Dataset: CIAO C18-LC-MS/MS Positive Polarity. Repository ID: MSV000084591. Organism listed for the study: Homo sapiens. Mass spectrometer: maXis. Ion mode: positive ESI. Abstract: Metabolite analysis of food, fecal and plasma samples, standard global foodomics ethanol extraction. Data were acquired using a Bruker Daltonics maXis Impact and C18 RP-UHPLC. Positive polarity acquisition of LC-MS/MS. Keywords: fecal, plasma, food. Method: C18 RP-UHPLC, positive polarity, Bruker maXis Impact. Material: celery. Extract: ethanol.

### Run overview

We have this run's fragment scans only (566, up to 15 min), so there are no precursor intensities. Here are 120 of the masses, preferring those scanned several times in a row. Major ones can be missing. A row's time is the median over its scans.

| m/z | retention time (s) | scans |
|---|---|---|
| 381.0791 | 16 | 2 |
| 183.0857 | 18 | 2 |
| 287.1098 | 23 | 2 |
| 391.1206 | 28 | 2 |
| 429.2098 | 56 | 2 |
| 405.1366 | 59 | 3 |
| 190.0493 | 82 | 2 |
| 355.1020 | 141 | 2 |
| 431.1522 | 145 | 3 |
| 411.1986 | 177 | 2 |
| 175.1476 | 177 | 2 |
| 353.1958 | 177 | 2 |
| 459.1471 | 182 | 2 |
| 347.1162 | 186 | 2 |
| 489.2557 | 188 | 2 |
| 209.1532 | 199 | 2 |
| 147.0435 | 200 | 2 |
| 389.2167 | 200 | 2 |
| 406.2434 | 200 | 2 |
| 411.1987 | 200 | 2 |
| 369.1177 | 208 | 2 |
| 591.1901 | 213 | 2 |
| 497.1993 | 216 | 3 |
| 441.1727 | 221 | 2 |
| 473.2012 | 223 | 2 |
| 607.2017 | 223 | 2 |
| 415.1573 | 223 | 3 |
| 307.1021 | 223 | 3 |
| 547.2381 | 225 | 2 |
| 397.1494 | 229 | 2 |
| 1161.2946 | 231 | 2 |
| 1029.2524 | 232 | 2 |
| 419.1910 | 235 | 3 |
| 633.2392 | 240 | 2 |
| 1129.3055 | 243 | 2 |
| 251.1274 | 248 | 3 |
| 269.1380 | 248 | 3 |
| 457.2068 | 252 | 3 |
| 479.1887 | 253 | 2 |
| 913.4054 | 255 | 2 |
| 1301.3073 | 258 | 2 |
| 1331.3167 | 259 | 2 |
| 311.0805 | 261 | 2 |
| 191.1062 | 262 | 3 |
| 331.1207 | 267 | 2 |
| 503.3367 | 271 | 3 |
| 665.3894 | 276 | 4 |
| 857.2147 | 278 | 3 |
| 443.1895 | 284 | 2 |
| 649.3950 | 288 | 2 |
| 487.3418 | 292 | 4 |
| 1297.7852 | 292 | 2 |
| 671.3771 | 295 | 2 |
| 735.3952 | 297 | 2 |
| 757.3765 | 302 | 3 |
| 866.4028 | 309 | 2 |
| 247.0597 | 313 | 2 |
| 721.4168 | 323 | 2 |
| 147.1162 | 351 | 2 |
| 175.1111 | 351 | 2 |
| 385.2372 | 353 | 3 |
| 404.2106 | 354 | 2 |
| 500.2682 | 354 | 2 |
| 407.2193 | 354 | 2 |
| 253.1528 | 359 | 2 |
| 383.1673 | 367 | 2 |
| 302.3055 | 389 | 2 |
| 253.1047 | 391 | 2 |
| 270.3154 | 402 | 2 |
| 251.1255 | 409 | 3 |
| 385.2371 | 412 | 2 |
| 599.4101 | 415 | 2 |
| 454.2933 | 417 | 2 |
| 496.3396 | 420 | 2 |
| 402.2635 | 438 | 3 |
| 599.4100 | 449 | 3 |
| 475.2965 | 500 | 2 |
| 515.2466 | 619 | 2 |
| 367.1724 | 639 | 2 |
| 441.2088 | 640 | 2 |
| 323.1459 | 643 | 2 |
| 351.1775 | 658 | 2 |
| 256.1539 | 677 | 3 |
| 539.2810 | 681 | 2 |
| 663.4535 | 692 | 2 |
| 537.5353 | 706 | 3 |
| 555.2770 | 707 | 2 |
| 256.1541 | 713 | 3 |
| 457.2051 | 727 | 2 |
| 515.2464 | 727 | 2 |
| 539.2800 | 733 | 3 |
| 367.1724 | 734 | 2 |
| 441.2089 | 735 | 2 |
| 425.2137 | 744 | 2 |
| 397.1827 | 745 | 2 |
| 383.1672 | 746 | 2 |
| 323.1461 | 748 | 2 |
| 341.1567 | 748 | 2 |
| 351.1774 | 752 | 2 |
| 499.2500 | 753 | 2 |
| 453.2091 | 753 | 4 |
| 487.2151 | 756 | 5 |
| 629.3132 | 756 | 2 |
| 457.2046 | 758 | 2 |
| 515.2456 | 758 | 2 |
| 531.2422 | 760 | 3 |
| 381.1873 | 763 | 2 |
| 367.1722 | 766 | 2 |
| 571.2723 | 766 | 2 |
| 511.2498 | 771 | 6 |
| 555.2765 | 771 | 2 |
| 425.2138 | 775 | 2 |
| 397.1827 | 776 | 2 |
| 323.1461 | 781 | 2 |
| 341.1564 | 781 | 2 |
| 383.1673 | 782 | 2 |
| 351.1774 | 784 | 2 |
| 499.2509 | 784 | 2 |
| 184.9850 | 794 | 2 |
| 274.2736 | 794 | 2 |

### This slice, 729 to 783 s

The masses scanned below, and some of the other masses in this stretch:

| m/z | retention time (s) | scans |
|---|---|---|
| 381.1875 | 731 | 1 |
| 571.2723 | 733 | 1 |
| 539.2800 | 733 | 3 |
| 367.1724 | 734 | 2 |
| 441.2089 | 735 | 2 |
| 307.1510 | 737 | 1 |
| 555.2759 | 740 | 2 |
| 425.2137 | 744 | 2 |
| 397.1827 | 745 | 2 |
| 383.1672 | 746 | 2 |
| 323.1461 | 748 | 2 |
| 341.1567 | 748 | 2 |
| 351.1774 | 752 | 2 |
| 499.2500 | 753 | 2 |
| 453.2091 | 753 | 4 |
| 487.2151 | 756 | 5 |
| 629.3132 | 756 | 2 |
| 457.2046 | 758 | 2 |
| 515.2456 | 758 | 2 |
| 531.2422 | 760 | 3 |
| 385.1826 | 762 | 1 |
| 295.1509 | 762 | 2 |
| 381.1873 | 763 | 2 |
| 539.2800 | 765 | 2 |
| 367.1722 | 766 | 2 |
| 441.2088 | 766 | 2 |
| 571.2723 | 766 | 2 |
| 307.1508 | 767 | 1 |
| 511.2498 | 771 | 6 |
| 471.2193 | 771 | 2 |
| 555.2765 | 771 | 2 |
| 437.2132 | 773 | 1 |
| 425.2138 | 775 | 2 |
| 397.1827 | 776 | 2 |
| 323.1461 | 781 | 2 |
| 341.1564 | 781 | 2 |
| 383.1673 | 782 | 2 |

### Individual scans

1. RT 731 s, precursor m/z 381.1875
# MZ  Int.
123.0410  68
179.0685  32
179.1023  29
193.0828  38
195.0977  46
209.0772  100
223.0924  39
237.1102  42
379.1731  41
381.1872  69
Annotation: Likely formula C18H30O7 ([M+Na]+, ion C18H30NaO7+).
Peaks:
- 123.0410 C5H8NaO2+
- 193.0828 C9H14NaO3+ loss of C9H16O4
- 195.0977 C9H16NaO3+ loss of C9H14O4
- 209.0772 C9H14NaO4+ loss of C9H16O3
- 223.0924 C10H16NaO4+ loss of C8H14O3
- 381.1872 precursor

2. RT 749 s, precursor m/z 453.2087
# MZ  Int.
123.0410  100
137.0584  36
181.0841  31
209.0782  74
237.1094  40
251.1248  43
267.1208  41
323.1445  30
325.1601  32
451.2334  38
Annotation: Likely formula C21H34O9 ([M+Na]+, ion C21H34NaO9+).
Peaks:
- 123.0410 C5H8NaO2+
- 209.0782 C9H14NaO4+
- 237.1094 C11H18NaO4+
- 251.1248 C12H20NaO4+
- 267.1208 C14H19O5+ loss of C7H15NaO4
- 323.1445 C15H24NaO6+ loss of C6H10O3
- 325.1601 C15H26NaO6+ loss of C6H8O3

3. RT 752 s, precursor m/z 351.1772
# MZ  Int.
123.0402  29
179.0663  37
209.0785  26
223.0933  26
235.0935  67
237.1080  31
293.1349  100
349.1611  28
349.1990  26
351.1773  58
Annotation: Likely formula C17H28O6 ([M+Na]+, ion C17H28NaO6+).
Peaks:
- 179.0663 C8H12NaO3+ loss of C9H16O3
- 209.0785 C9H14NaO4+ loss of C8H14O2
- 223.0933 C10H16NaO4+ loss of C7H12O2
- 235.0935 C11H16NaO4+ loss of C6H12O2
- 237.1080 C11H18NaO4+ loss of C6H10O2
- 293.1349 C14H22NaO5+ loss of C3H6O
- 351.1773 precursor

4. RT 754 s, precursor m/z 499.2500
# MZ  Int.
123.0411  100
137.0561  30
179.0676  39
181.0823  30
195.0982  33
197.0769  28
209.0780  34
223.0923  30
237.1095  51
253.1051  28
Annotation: No confident match or formula.

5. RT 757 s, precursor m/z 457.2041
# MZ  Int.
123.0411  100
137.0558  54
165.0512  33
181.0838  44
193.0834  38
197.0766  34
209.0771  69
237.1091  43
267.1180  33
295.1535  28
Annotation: Likely formula C20H34O10 ([M+Na]+, ion C20H34NaO10+).
Peaks:
- 123.0411 C5H8NaO2+
- 165.0512 C7H10NaO3+
- 181.0838 C8H14NaO3+
- 193.0834 C9H14NaO3+
- 209.0771 C9H14NaO4+
- 237.1091 C11H18NaO4+
- 295.1535 C16H23O5+

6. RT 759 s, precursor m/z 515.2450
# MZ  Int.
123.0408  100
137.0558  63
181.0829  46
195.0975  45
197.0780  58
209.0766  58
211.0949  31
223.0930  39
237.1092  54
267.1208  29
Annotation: Best ion formula, uncertain: C21H35N6O9+. This spectrum alone may not be enough to confirm it.
Peaks:
- 181.0829 C6H9N6O+
- 197.0780 C6H9N6O2+
- 211.0949 C11H15O4+
- 223.0930 C8H11N6O2+
- 237.1092 C9H13N6O2+

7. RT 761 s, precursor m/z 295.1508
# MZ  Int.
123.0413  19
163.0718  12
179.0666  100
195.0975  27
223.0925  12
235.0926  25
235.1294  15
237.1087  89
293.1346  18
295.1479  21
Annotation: Best ion formula, uncertain: C14H24NaO5+.
Peaks:
- 123.0413 C5H8NaO2+ loss of C9H16O3
- 163.0718 C8H12NaO2+ loss of C6H12O3
- 179.0666 C8H12NaO3+ loss of C6H12O2
- 223.0925 C10H16NaO4+ loss of C4H8O
- 235.0926 C11H16NaO4+ loss of C3H8O
- 235.1294 C12H20NaO3+ loss of C2H4O2
- 237.1087 C11H18NaO4+ loss of C3H6O
- 295.1479 precursor
Candidates for C14H24O5 [M+Na]+, with the chance of each:
- 1,2-bis[(4S)-2,2-dimethyl-1,3-dioxolan-4-yl]but-3-en-2-ol, C=CC(O)(CC1COC(C)(C)O1)C1COC(C)(C)O1: 0.16
- other: 0.84

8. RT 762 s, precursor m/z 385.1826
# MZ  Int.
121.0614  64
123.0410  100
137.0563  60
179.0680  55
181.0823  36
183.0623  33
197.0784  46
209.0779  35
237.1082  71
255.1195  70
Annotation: Formula candidates: C17H30NaO8+ 0.20.

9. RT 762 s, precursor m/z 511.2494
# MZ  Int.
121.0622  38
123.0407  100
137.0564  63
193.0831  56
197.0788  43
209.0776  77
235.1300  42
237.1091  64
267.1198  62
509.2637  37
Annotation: Best ion formula, uncertain: C22H35N6O8+. This spectrum alone may not be enough to confirm it.
Peaks:
- 121.0622 C6H7N3+•
- 193.0831 C7H9N6O+
- 197.0788 C8H11N3O3+•
- 209.0776 C7H9N6O2+
- 235.1300 C10H15N6O+
- 237.1091 C9H13N6O2+
- 267.1198 C10H15N6O3+

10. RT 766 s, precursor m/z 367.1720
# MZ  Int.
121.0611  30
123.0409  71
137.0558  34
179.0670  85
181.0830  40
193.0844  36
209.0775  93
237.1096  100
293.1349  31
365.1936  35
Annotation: Best ion formula, uncertain: C17H28NaO7+. This spectrum alone may not be enough to confirm it.
Peaks:
- 121.0611 C6H10NaO+
- 123.0409 C5H8NaO2+
- 179.0670 C8H12NaO3+ loss of C9H16O4
- 181.0830 C8H14NaO3+ loss of C9H14O4
- 193.0844 C11H13O3+
- 209.0775 C9H14NaO4+ loss of C8H14O3
- 237.1096 C11H18NaO4+ loss of C6H10O3
- 293.1349 C14H22NaO5+ loss of C3H6O2

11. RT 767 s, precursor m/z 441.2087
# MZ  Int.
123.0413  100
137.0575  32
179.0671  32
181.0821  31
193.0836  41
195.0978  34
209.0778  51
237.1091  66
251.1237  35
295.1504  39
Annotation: Formula candidates: C20H34NaO9+ 0.10. Losses from the precursor: C6H10O4 to 295.1504.

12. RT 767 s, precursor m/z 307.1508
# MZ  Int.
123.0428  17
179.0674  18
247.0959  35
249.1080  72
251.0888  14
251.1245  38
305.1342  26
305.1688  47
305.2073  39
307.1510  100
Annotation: Best ion formula, uncertain: C15H24NaO5+.
Peaks:
- 123.0428 C7H7O2+ loss of C8H17NaO3
- 179.0674 C8H12NaO3+ loss of C7H12O2
- 249.1080 C12H18NaO4+ loss of C3H6O
- 251.0888 C11H16NaO5+ loss of C4H8
- 251.1245 C12H20NaO4+ loss of C3H4O
- 307.1510 precursor

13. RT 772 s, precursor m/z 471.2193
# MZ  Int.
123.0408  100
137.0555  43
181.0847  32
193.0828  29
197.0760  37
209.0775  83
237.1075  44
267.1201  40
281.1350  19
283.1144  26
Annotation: Best ion formula, uncertain: C21H36NaO10+. Another ion of the same compound would help confirm this.
Peaks:
- 123.0408 C5H8NaO2+
- 181.0847 C10H13O3+
- 193.0828 C9H14NaO3+
- 209.0775 C9H14NaO4+
- 267.1201 C12H20NaO5+
- 281.1350 C13H22NaO5+ loss of C8H14O5
- 283.1144 C12H20NaO6+ loss of C9H16O4

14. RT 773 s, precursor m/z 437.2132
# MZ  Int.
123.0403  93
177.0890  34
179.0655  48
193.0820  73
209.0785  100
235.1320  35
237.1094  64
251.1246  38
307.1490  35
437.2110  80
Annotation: Likely formula C21H34O8 ([M+Na]+, ion C21H34NaO8+). A better scan would help confirm this.
Peaks:
- 123.0403 C5H8NaO2+
- 177.0890 C9H14NaO2+
- 193.0820 C9H14NaO3+
- 209.0785 C9H14NaO4+
- 235.1320 C14H19O3+
- 237.1094 C11H18NaO4+
- 251.1246 C12H20NaO4+ loss of C9H14O4
- 437.2110 precursor

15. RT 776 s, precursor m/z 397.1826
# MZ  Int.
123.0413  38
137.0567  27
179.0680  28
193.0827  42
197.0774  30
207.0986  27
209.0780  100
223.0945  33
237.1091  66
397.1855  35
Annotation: Likely formula C18H30O8 ([M+Na]+, ion C18H30NaO8+).
Peaks:
- 123.0413 C5H8NaO2+
- 179.0680 C8H12NaO3+
- 193.0827 C9H14NaO3+
- 197.0774 C8H14NaO4+
- 207.0986 C10H16NaO3+ loss of C8H14O5
- 209.0780 C9H14NaO4+ loss of C9H16O4
- 237.1091 C11H18NaO4+ loss of C7H12O4
- 397.1855 precursor

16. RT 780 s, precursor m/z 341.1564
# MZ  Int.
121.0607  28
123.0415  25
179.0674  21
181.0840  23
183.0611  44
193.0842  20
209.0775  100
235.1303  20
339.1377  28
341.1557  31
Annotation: Best ion formula, uncertain: C15H26NaO7+. Another ion of the same compound would help confirm this.
Peaks:
- 123.0415 C5H8NaO2+
- 179.0674 C8H12NaO3+ loss of C7H14O4
- 209.0775 C9H14NaO4+ loss of C6H12O3
- 235.1303 C12H20NaO3+ loss of C3H6O4
- 341.1557 precursor

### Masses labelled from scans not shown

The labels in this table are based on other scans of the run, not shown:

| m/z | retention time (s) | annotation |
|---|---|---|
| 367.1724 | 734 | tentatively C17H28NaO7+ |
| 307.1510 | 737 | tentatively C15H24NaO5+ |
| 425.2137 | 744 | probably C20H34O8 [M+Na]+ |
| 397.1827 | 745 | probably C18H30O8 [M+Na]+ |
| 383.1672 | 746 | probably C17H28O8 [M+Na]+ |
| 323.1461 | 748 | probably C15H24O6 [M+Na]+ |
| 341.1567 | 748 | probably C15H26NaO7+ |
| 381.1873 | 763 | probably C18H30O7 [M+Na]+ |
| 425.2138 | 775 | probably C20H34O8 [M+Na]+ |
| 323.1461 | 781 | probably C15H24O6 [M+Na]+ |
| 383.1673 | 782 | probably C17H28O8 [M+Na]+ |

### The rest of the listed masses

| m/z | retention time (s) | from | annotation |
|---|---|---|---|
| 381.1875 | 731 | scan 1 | probably C18H30O7 [M+Na]+ |
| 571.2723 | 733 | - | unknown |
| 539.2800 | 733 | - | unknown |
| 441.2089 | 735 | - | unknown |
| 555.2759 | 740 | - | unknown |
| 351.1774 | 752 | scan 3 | probably C17H28O6 [M+Na]+ |
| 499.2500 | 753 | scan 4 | unknown |
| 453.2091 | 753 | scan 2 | probably C21H34O9 [M+Na]+ |
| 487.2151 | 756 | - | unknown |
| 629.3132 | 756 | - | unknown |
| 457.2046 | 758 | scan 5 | probably C20H34O10 [M+Na]+ |
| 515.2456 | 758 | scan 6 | tentatively C21H35N6O9+ |
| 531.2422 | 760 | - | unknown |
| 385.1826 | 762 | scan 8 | unknown |
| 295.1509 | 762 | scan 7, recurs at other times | tentatively C14H24NaO5+ (perhaps background, or a peak's tail) |
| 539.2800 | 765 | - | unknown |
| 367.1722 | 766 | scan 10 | tentatively C17H28NaO7+ |
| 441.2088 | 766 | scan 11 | unknown |
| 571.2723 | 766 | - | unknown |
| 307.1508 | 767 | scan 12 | tentatively C15H24NaO5+ |
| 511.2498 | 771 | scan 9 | tentatively C22H35N6O8+ |
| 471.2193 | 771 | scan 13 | tentatively C21H36NaO10+ |
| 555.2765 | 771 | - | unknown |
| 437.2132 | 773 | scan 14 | probably C21H34O8 [M+Na]+ |
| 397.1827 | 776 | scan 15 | probably C18H30O8 [M+Na]+ |
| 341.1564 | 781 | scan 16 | tentatively C15H26NaO7+ |